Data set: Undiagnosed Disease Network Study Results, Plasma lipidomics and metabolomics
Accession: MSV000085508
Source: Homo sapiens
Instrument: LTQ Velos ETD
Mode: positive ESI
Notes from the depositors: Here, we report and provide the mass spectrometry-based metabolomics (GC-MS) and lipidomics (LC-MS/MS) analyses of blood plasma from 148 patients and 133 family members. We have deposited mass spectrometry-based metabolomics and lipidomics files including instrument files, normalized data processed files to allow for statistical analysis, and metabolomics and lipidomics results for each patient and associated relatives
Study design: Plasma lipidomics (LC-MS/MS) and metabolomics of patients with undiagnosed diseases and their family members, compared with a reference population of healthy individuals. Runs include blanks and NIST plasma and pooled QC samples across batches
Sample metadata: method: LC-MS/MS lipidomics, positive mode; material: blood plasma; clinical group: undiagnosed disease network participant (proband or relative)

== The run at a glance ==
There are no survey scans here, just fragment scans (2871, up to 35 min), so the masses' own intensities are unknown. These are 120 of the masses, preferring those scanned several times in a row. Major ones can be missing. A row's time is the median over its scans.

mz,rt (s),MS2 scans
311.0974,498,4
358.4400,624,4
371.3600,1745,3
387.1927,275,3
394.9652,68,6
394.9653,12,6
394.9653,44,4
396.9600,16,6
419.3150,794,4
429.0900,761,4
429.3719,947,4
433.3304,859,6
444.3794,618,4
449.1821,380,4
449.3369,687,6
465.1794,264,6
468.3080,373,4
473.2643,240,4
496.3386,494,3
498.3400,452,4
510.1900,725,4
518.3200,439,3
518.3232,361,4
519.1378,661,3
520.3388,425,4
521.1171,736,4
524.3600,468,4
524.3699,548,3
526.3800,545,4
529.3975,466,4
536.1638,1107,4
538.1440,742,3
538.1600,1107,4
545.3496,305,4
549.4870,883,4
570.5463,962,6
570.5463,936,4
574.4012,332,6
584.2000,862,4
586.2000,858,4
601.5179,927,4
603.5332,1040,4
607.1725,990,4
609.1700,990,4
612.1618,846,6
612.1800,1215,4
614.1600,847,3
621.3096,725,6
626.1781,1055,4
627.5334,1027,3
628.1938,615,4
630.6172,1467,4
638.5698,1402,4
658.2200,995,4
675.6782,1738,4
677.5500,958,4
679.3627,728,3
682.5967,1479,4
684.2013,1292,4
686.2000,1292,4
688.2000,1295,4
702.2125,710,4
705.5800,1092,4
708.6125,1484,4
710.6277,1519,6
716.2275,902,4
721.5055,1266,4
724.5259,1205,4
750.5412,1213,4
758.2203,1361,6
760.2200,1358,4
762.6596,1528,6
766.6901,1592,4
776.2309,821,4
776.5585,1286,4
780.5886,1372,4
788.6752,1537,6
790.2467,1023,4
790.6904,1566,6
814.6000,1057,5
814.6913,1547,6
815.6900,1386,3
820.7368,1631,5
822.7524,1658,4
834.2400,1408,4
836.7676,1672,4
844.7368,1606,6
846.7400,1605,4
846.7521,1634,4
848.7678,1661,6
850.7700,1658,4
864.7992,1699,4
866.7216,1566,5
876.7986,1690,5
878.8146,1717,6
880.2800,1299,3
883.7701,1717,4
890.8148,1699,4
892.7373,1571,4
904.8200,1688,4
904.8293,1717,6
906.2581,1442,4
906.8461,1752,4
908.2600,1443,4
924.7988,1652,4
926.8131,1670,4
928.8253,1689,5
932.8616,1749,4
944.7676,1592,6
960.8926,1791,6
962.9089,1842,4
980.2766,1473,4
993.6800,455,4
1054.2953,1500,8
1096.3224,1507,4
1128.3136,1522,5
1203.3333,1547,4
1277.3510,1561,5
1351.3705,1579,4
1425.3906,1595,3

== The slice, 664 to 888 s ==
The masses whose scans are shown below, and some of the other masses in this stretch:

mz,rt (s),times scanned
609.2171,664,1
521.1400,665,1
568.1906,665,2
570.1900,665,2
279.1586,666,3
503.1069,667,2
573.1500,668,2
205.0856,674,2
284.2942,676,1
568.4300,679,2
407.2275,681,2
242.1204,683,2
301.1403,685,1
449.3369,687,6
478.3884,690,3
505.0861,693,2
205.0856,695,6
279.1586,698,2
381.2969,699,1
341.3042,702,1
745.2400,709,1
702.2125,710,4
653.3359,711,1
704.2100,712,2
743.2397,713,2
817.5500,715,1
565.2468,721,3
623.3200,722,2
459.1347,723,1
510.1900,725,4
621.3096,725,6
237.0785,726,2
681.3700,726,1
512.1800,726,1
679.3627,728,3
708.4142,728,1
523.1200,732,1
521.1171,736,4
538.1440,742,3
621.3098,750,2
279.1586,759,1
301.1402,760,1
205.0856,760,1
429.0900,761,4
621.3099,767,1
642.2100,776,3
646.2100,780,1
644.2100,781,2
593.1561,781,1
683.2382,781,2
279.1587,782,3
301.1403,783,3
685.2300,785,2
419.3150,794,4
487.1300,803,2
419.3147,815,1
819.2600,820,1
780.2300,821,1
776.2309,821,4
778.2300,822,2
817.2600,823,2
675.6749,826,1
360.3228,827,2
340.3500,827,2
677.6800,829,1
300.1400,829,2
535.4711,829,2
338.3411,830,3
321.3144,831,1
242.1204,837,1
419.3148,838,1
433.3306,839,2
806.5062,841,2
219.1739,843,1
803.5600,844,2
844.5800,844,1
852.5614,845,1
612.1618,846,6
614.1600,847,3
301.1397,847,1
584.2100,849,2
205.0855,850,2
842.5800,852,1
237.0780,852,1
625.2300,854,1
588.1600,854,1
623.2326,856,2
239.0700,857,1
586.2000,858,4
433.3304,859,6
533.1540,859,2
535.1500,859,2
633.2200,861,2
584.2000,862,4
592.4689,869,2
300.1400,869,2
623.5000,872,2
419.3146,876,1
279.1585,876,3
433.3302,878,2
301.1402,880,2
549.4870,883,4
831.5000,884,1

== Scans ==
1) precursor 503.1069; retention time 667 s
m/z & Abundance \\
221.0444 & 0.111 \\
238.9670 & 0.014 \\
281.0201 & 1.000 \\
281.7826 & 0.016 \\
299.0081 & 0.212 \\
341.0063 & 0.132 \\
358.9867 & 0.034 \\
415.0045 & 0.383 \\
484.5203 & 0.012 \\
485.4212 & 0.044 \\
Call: Ion formula probably C19H22Cl2N8NaO3+. This scan alone may not settle the call.
Peak formulas, by exact mass: 341.0063 C10H7Cl2N8O2+ loss of C9H15NaO

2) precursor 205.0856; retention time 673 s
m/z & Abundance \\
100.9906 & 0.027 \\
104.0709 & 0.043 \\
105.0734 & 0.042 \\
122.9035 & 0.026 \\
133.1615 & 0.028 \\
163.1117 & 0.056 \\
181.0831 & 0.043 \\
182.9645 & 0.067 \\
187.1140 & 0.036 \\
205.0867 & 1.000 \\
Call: Ion formula probably C12H13O3+. This scan alone may not settle the call.

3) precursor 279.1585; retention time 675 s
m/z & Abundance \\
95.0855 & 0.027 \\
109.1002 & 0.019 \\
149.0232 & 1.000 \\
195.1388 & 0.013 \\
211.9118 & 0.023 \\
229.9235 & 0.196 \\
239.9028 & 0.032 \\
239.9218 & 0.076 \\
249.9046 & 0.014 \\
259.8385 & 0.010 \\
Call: Likely formula C16H22O4 ([M+H]+, ion C16H23O4+). Likely class: Benzene and substituted derivatives.
Peak formulas, by exact mass: 149.0232 C8H5O3+ loss of C8H18O

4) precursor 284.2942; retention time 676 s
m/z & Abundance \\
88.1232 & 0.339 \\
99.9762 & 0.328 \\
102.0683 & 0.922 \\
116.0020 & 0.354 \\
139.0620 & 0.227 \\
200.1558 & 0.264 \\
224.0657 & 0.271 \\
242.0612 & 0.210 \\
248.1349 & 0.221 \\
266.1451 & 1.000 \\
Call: Ion formula probably C18H38NO+. Much of the strong signal is not assigned to this ion.

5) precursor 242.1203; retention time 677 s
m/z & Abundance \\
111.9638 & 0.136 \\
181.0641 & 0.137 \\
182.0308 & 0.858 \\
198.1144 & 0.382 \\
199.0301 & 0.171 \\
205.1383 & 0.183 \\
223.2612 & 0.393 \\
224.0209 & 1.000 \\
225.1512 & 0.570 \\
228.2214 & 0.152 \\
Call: Ion formula probably C12H20NO2S+. This scan alone may not settle the call. Much of the strong signal is not assigned to this ion.

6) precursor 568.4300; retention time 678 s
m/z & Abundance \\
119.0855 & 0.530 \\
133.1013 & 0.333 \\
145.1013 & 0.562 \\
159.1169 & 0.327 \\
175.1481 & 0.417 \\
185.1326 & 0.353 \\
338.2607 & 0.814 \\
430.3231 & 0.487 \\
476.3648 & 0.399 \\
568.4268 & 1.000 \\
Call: Fragments with one fitting formula: 159.1169 C12H15+, 145.1013 C11H13+, 133.1013 C10H13+, 119.0855 C9H11+.

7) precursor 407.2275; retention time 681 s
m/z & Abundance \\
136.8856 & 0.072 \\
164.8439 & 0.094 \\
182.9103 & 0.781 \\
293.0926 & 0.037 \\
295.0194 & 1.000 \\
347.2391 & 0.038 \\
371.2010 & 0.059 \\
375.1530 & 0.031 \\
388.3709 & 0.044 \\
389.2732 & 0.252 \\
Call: Ion formula probably C20H39O4S2+. This scan alone may not settle the call. Much of the strong signal is not assigned to this ion.

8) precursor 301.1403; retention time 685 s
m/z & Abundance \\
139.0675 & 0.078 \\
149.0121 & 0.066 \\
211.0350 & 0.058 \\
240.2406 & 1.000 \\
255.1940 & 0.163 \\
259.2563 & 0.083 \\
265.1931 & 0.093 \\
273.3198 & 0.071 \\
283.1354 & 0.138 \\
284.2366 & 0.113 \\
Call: Ion formula C16H22NaO4+; adduct and structure open. Another ion of the same compound would help confirm this. Much of the strong signal is not assigned to this ion.

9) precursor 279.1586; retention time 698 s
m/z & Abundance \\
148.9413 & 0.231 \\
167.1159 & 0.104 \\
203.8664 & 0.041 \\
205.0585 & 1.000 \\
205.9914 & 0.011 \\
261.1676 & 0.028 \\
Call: Ion formula probably C16H23O4+. This scan alone may not settle the call. Much of the strong signal is not assigned to this ion.

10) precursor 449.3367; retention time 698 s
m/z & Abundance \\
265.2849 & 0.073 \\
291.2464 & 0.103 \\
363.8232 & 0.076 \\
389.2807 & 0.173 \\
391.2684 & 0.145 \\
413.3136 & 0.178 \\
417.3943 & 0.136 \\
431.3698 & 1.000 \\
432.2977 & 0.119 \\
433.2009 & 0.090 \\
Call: Ion formula probably C26H45N2O4+. This scan alone may not settle the call. Much of the strong signal is not assigned to this ion.

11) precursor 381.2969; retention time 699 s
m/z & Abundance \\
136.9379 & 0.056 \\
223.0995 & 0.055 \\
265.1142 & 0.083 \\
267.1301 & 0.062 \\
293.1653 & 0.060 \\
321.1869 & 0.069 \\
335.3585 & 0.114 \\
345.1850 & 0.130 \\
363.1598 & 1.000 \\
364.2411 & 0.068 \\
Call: Ion formula probably C21H42NaO4+. Another ion of the same compound would help confirm this. Much of the strong signal is not assigned to this ion.

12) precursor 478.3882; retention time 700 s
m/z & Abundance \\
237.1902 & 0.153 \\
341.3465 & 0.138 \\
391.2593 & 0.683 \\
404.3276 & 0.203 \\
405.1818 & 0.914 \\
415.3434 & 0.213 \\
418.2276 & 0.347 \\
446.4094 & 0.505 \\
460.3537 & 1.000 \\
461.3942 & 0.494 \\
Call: Ion formula probably C29H52NO4+. Much of the strong signal is not assigned to this ion.

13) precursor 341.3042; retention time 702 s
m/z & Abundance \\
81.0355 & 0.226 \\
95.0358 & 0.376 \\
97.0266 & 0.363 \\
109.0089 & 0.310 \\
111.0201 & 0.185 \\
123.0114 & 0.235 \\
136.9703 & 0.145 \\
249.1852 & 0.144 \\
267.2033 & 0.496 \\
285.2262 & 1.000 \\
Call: Ion formula C21H41O3+; adduct and structure open. This scan alone may not settle the call. Much of the strong signal is not assigned to this ion.

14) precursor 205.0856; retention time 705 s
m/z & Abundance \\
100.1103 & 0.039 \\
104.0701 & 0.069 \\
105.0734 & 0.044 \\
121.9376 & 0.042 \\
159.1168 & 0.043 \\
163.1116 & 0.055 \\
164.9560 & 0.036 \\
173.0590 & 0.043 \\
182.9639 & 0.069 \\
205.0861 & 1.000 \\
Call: Ion formula probably C12H13O3+. This scan alone may not settle the call.

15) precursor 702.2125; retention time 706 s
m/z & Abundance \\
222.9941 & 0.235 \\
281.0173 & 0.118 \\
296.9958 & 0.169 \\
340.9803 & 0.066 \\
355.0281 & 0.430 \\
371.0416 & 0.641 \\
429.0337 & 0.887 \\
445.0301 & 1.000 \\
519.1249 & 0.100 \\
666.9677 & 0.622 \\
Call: Likely siloxane background ion. This scan alone may not settle the call.

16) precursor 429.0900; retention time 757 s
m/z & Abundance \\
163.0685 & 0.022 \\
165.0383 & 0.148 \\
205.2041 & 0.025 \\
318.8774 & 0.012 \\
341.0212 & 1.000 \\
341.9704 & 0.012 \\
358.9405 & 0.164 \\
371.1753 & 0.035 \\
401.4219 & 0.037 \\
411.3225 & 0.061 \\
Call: Likely siloxane background ion.

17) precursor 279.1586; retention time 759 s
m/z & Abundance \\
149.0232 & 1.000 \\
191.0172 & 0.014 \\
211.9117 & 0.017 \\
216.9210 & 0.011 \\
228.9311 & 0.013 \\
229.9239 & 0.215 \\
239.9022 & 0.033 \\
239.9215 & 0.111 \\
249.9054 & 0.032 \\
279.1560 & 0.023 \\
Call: Likely formula C16H22O4 ([M+H]+, ion C16H23O4+). Likely class: Benzene and substituted derivatives. This scan alone may not settle the call.
Peak formulas, by exact mass: 149.0232 C8H5O3+ loss of C8H18O | 279.1560 C16H23O4+ (precursor)
Ranked candidates for C16H22O4 [M+H]+: Octyl hydrogen phthalate, CCCCCCCCOC(=O)c1ccccc1C(=O)O, p=0.19 | Diisobutyl phthalate, CC(C)COC(=O)c1ccccc1C(=O)OCC(C)C, p=0.05 | Dibutyl phthalate, CCCCOC(=O)c1ccccc1C(=O)OCCCC, p=0.05 | none of these, p=0.71

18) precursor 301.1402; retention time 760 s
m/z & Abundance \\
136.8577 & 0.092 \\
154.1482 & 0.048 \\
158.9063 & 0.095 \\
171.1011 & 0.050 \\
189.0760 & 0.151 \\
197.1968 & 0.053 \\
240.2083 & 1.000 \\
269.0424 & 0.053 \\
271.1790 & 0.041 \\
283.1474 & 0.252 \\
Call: Ion formula probably C16H22NaO4+. This scan alone may not settle the call. Much of the strong signal is not assigned to this ion.

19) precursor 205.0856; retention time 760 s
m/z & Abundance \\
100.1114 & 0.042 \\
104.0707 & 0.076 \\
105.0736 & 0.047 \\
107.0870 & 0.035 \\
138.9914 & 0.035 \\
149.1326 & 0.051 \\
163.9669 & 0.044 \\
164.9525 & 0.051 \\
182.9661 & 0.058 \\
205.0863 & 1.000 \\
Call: Ion formula probably C12H13O3+. This scan alone may not settle the call.

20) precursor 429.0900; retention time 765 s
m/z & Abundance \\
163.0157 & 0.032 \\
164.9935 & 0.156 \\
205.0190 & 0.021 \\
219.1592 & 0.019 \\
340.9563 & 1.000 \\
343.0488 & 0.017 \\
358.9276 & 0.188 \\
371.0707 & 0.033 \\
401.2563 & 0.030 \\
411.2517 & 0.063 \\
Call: Likely inorganic or metal-containing ion.

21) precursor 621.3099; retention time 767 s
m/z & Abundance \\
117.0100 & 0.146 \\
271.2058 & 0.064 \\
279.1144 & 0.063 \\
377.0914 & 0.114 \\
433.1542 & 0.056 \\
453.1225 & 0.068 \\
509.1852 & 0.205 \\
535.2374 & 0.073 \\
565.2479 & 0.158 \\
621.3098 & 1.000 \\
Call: [M+H]+ of C33H50O7P2; best candidate, uncertain: CC(C)(C)c1ccc(OP2OCC3(CO2)COP(=O)(Oc2ccc(C(C)(C)C)cc2C(C)(C)C)OC3)c(C(C)(C)C)c1.
Peak formulas, by exact mass: 271.2058 C19H27O+ | 279.1144 C15H20O3P+ | 377.0914 C15H23O7P2+ | 433.1542 C19H31O7P2+ loss of C14H20 | 453.1225 C21H27O7P2+ loss of C12H24 | 509.1852 C25H35O7P2+ loss of C8H16 | 535.2374 C28H41O6P2+ loss of C5H10O | 565.2479 C29H43O7P2+ loss of C4H8 | 621.3098 C33H51O7P2+ (precursor)
Ranked candidates for C33H50O7P2 [M+H]+: CC(C)(C)c1ccc(OP2OCC3(CO2)COP(=O)(Oc2ccc(C(C)(C)C)cc2C(C)(C)C)OC3)c(C(C)(C)C)c1, p=0.55 | none of these, p=0.45

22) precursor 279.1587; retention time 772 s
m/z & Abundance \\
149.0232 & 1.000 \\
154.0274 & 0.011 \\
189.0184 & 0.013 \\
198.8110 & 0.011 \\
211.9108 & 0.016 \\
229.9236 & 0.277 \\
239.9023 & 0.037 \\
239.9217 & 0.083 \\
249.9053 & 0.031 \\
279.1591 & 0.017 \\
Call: Likely formula C16H22O4 ([M+H]+, ion C16H23O4+). Likely class: Benzene and substituted derivatives. This scan alone may not settle the call.
Peak formulas, by exact mass: 149.0232 C8H5O3+ loss of C8H18O | 279.1591 C16H23O4+ (precursor)
Ranked candidates for C16H22O4 [M+H]+: Dibutyl phthalate, CCCCOC(=O)c1ccccc1C(=O)OCCCC, p=0.25 | Diisobutyl phthalate, CC(C)COC(=O)c1ccccc1C(=O)OCC(C)C, p=0.06 | Octyl hydrogen phthalate, CCCCCCCCOC(=O)c1ccccc1C(=O)O, p=0.06 | none of these, p=0.63

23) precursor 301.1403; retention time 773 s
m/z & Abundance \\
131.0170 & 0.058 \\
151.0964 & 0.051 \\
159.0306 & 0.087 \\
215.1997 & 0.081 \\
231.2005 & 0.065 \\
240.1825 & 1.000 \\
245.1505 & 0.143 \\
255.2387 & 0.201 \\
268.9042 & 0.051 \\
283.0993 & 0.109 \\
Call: Ion formula probably C16H22NaO4+. This scan alone may not settle the call. Much of the strong signal is not assigned to this ion.

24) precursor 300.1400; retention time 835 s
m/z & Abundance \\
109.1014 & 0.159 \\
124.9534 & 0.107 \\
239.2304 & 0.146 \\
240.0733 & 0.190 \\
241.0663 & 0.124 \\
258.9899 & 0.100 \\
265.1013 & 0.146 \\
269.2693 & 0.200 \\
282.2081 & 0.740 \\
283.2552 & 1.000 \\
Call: Mass differences fit C3H9N to 241.0663. Fragments with one fitting formula: 109.1014 C8H13+.

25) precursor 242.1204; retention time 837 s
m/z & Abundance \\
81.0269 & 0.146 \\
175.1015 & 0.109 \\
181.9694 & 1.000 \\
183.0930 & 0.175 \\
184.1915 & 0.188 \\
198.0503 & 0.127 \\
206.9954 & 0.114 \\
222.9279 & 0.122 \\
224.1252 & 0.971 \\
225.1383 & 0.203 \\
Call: Ion formula probably C12H20NO2S+. This scan alone may not settle the call. Much of the strong signal is not assigned to this ion.

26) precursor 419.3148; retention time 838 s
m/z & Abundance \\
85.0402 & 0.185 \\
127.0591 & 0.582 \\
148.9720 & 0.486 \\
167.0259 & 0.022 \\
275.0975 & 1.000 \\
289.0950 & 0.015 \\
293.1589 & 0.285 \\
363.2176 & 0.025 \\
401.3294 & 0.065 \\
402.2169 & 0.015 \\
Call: Ion formula C26H43O4+; adduct and structure open. This scan alone may not settle the call. Much of the strong signal is not assigned to this ion.

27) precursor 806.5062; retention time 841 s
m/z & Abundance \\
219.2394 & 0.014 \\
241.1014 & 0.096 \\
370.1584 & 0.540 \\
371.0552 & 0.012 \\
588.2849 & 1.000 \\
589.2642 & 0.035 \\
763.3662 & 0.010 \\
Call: Likely formula C48H69N3O6 ([M+Na]+, ion C48H69N3NaO6+). Likely class: Benzene and substituted derivatives. This scan alone may not settle the call.
Peak formulas, by exact mass: 241.1014 C19H13+ | 370.1584 C28H20N+

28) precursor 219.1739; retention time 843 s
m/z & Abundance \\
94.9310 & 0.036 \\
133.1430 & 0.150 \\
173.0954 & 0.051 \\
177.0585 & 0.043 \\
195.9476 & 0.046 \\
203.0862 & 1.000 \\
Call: Ion formula probably C15H23O+. Much of the strong signal is not assigned to this ion.

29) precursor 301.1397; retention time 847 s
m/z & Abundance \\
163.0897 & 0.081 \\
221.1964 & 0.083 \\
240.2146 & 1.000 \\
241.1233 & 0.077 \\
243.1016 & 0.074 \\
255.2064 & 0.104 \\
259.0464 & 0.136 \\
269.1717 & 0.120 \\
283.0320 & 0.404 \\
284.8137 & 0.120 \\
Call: Ion formula probably C16H22NaO4+. This scan alone may not settle the call. Much of the strong signal is not assigned to this ion.

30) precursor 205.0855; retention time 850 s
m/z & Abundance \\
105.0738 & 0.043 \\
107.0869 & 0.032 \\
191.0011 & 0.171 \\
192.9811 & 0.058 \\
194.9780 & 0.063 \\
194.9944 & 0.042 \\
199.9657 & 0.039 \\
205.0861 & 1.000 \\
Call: Ion formula probably C12H13O3+. This scan alone may not settle the call.

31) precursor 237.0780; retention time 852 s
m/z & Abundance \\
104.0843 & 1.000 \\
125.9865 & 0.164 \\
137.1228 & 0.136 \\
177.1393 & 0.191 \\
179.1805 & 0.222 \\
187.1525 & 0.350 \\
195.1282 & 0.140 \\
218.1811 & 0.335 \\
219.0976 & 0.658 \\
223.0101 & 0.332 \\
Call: Ion formula probably C12H14ClN2O+. This scan alone may not settle the call. Much of the strong signal is not assigned to this ion.

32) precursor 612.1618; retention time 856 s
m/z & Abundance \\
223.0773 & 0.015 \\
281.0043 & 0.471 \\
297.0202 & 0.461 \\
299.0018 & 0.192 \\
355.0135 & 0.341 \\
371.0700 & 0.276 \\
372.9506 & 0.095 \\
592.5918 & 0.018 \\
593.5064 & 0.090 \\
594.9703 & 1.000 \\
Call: Likely siloxane background ion. This scan alone may not settle the call.

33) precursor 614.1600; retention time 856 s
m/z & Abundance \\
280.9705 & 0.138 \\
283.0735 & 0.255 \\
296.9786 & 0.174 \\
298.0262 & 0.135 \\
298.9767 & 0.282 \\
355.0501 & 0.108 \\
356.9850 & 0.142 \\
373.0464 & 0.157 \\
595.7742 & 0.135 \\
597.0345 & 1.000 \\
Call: Likely siloxane background ion. This scan alone may not settle the call.

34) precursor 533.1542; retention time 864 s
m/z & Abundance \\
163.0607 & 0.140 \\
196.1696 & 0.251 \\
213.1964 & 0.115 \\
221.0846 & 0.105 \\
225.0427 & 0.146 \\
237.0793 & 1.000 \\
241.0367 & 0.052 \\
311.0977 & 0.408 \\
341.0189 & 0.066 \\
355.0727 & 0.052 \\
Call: Candidate ion formulas, none certain: C20H29N4O11S+, score 0.15.

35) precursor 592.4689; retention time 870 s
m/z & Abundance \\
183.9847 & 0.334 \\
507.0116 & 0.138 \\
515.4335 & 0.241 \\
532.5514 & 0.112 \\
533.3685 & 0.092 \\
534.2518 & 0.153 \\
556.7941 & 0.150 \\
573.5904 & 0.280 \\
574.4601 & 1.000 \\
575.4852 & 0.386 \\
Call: Ion formula C32H67NO6P+; adduct and structure open. This scan alone may not settle the call.

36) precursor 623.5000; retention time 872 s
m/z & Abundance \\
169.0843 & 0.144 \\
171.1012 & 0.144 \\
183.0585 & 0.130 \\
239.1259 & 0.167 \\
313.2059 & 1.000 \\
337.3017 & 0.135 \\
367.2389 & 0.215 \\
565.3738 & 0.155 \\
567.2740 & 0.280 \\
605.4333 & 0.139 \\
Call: Ion formula C41H67O4+; adduct and structure open. This scan alone may not settle the call. Much of the strong signal is not assigned to this ion.

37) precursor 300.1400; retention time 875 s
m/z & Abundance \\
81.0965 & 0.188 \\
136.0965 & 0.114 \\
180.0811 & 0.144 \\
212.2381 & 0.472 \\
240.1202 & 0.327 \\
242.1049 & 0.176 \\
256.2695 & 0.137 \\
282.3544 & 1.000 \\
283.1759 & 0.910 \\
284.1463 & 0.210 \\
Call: Mass differences fit C2H4O2 to 240.1202. Fragments with one fitting formula: 136.0965 C5H14NO3+.

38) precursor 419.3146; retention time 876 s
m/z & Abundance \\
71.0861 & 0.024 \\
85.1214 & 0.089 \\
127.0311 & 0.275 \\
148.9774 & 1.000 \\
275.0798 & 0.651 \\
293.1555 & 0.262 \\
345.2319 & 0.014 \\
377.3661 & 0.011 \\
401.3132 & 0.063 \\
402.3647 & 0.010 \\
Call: Ion formula C26H43O4+; adduct and structure open. This scan alone may not settle the call. Much of the strong signal is not assigned to this ion.

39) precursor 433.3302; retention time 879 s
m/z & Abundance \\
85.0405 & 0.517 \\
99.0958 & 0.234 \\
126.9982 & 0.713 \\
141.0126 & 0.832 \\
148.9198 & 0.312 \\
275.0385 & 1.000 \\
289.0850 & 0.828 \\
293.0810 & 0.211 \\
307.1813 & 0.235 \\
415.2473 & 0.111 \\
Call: Ion formula probably C27H45O4+. This scan alone may not settle the call. Much of the strong signal is not assigned to this ion.

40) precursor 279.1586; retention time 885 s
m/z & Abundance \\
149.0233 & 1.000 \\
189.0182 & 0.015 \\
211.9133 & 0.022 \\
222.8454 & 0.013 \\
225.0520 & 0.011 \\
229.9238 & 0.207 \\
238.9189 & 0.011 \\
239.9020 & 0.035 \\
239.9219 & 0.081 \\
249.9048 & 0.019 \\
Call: Likely formula C16H22O4 ([M+H]+, ion C16H23O4+). Likely class: Benzene and substituted derivatives. This scan alone may not settle the call.
Peak formulas, by exact mass: 149.0233 C8H5O3+ loss of C8H18O
Ranked candidates for C16H22O4 [M+H]+: Dibutyl phthalate, CCCCOC(=O)c1ccccc1C(=O)OCCCC, p=0.29 | Octyl hydrogen phthalate, CCCCCCCCOC(=O)c1ccccc1C(=O)O, p=0.05 | Diisobutyl phthalate, CC(C)COC(=O)c1ccccc1C(=O)OCC(C)C, p=0.05 | none of these, p=0.61

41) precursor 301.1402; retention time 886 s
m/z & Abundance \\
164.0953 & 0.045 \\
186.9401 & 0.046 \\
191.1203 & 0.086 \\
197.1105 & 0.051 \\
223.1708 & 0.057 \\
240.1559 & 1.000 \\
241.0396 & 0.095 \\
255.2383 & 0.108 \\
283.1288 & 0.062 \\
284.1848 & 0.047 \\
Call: Ion formula probably C16H22NaO4+. Another ion of the same compound would help confirm this. Much of the strong signal is not assigned to this ion.

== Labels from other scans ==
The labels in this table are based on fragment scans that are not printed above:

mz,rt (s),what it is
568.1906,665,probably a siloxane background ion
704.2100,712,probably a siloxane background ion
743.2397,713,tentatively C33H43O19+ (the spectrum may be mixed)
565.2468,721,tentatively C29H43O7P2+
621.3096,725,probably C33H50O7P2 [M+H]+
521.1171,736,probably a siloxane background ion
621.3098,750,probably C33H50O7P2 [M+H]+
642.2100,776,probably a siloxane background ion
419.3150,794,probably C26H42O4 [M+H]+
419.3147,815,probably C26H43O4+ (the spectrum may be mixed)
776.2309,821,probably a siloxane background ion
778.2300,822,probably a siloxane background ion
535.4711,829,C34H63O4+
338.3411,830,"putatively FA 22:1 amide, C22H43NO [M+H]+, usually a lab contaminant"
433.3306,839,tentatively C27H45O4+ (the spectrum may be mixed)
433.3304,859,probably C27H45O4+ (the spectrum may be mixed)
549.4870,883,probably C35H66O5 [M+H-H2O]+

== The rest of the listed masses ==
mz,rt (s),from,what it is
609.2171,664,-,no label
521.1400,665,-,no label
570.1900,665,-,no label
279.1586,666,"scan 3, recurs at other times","probably C16H22O4 [M+H]+ (perhaps background, or a peak's tail)"
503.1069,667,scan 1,tentatively C19H22Cl2N8NaO3+
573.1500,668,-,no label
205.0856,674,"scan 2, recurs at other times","tentatively C12H13O3+ (perhaps background, or a peak's tail)"
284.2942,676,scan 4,tentatively C18H38NO+ (the spectrum may be mixed)
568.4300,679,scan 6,no label
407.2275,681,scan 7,tentatively C20H39O4S2+ (the spectrum may be mixed)
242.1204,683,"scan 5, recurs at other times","tentatively C12H20NO2S+ (the spectrum may be mixed) (perhaps background, or a peak's tail)"
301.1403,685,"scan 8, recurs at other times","probably C16H22NaO4+ (the spectrum may be mixed) (perhaps background, or a peak's tail)"
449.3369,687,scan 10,tentatively C26H45N2O4+ (the spectrum may be mixed)
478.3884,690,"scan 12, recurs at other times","tentatively C29H52NO4+ (the spectrum may be mixed) (perhaps background, or a peak's tail)"
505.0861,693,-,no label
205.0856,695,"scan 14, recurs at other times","tentatively C12H13O3+ (perhaps background, or a peak's tail)"
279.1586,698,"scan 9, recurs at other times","tentatively C16H23O4+ (the spectrum may be mixed) (perhaps background, or a peak's tail)"
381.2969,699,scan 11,tentatively C21H42NaO4+ (the spectrum may be mixed)
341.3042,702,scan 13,probably C21H41O3+ (the spectrum may be mixed)
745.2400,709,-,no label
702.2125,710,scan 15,probably a siloxane background ion
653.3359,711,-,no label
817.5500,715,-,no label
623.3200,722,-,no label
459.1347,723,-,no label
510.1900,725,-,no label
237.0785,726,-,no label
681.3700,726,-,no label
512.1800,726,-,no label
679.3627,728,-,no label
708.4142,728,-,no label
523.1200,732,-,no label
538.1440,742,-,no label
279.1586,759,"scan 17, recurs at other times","probably C16H22O4 [M+H]+ (perhaps background, or a peak's tail)"
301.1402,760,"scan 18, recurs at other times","tentatively C16H22NaO4+ (the spectrum may be mixed) (perhaps background, or a peak's tail)"
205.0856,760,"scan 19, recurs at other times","tentatively C12H13O3+ (perhaps background, or a peak's tail)"
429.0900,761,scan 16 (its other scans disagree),probably a siloxane background ion
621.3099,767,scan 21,"tentatively CC(C)(C)c1ccc(OP2OCC3(CO2)COP(=O)(Oc2ccc(C(C)(C)C)cc2C(C)(C)C)OC3)c(C(C)(C)C)c1, C33H50O7P2 [M+H]+, usually a lab contaminant"
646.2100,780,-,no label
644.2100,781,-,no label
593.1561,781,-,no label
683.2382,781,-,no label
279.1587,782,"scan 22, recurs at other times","probably C16H22O4 [M+H]+ (perhaps background, or a peak's tail)"
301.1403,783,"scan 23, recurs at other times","tentatively C16H22NaO4+ (the spectrum may be mixed) (perhaps background, or a peak's tail)"
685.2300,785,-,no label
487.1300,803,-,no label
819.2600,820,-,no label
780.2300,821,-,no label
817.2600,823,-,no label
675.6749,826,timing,"probably [2M+H]+ of the molecule that gives 338.3411 (putatively FA 22:1 amide), usually a lab contaminant"
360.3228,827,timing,"probably [M+Na]+ of the molecule that gives 338.3411 (putatively FA 22:1 amide), usually a lab contaminant"
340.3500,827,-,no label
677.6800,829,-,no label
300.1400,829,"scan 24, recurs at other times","no label (perhaps background, or a peak's tail)"
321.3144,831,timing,"probably [M+H-NH3]+ of the molecule that gives 338.3411 (putatively FA 22:1 amide), usually a lab contaminant"
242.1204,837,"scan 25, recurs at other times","tentatively C12H20NO2S+ (the spectrum may be mixed) (perhaps background, or a peak's tail)"
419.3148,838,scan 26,probably C26H43O4+ (the spectrum may be mixed)
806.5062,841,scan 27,probably C48H69N3O6 [M+Na]+
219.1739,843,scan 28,tentatively C15H23O+ (the spectrum may be mixed)
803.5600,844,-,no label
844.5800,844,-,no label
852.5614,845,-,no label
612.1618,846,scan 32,probably a siloxane background ion
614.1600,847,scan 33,probably a siloxane background ion
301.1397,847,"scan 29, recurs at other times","tentatively C16H22NaO4+ (the spectrum may be mixed) (perhaps background, or a peak's tail)"
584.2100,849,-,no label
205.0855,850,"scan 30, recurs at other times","tentatively C12H13O3+ (perhaps background, or a peak's tail)"
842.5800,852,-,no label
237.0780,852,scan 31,tentatively C12H14ClN2O+ (the spectrum may be mixed)
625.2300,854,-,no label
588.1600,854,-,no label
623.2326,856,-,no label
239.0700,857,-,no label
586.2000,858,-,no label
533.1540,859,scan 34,no label
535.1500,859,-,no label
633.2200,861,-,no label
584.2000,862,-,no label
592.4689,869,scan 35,probably C32H67NO6P+
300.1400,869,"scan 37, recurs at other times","no label (perhaps background, or a peak's tail)"
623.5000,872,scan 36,probably C41H67O4+ (the spectrum may be mixed)
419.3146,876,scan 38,probably C26H43O4+ (the spectrum may be mixed)
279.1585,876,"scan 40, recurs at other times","probably C16H22O4 [M+H]+ (perhaps background, or a peak's tail)"
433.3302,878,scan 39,tentatively C27H45O4+ (the spectrum may be mixed)
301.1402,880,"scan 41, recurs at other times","tentatively C16H22NaO4+ (the spectrum may be mixed) (perhaps background, or a peak's tail)"
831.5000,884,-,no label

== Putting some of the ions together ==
- At 830 s, 4 masses probably come from one molecule, putatively FA 22:1 amide (C22H43NO), usually a lab contaminant: 338.3411 [M+H]+, 360.3228 [M+Na]+, 675.6749 [2M+H]+ and 321.3144 [M+H-NH3]+.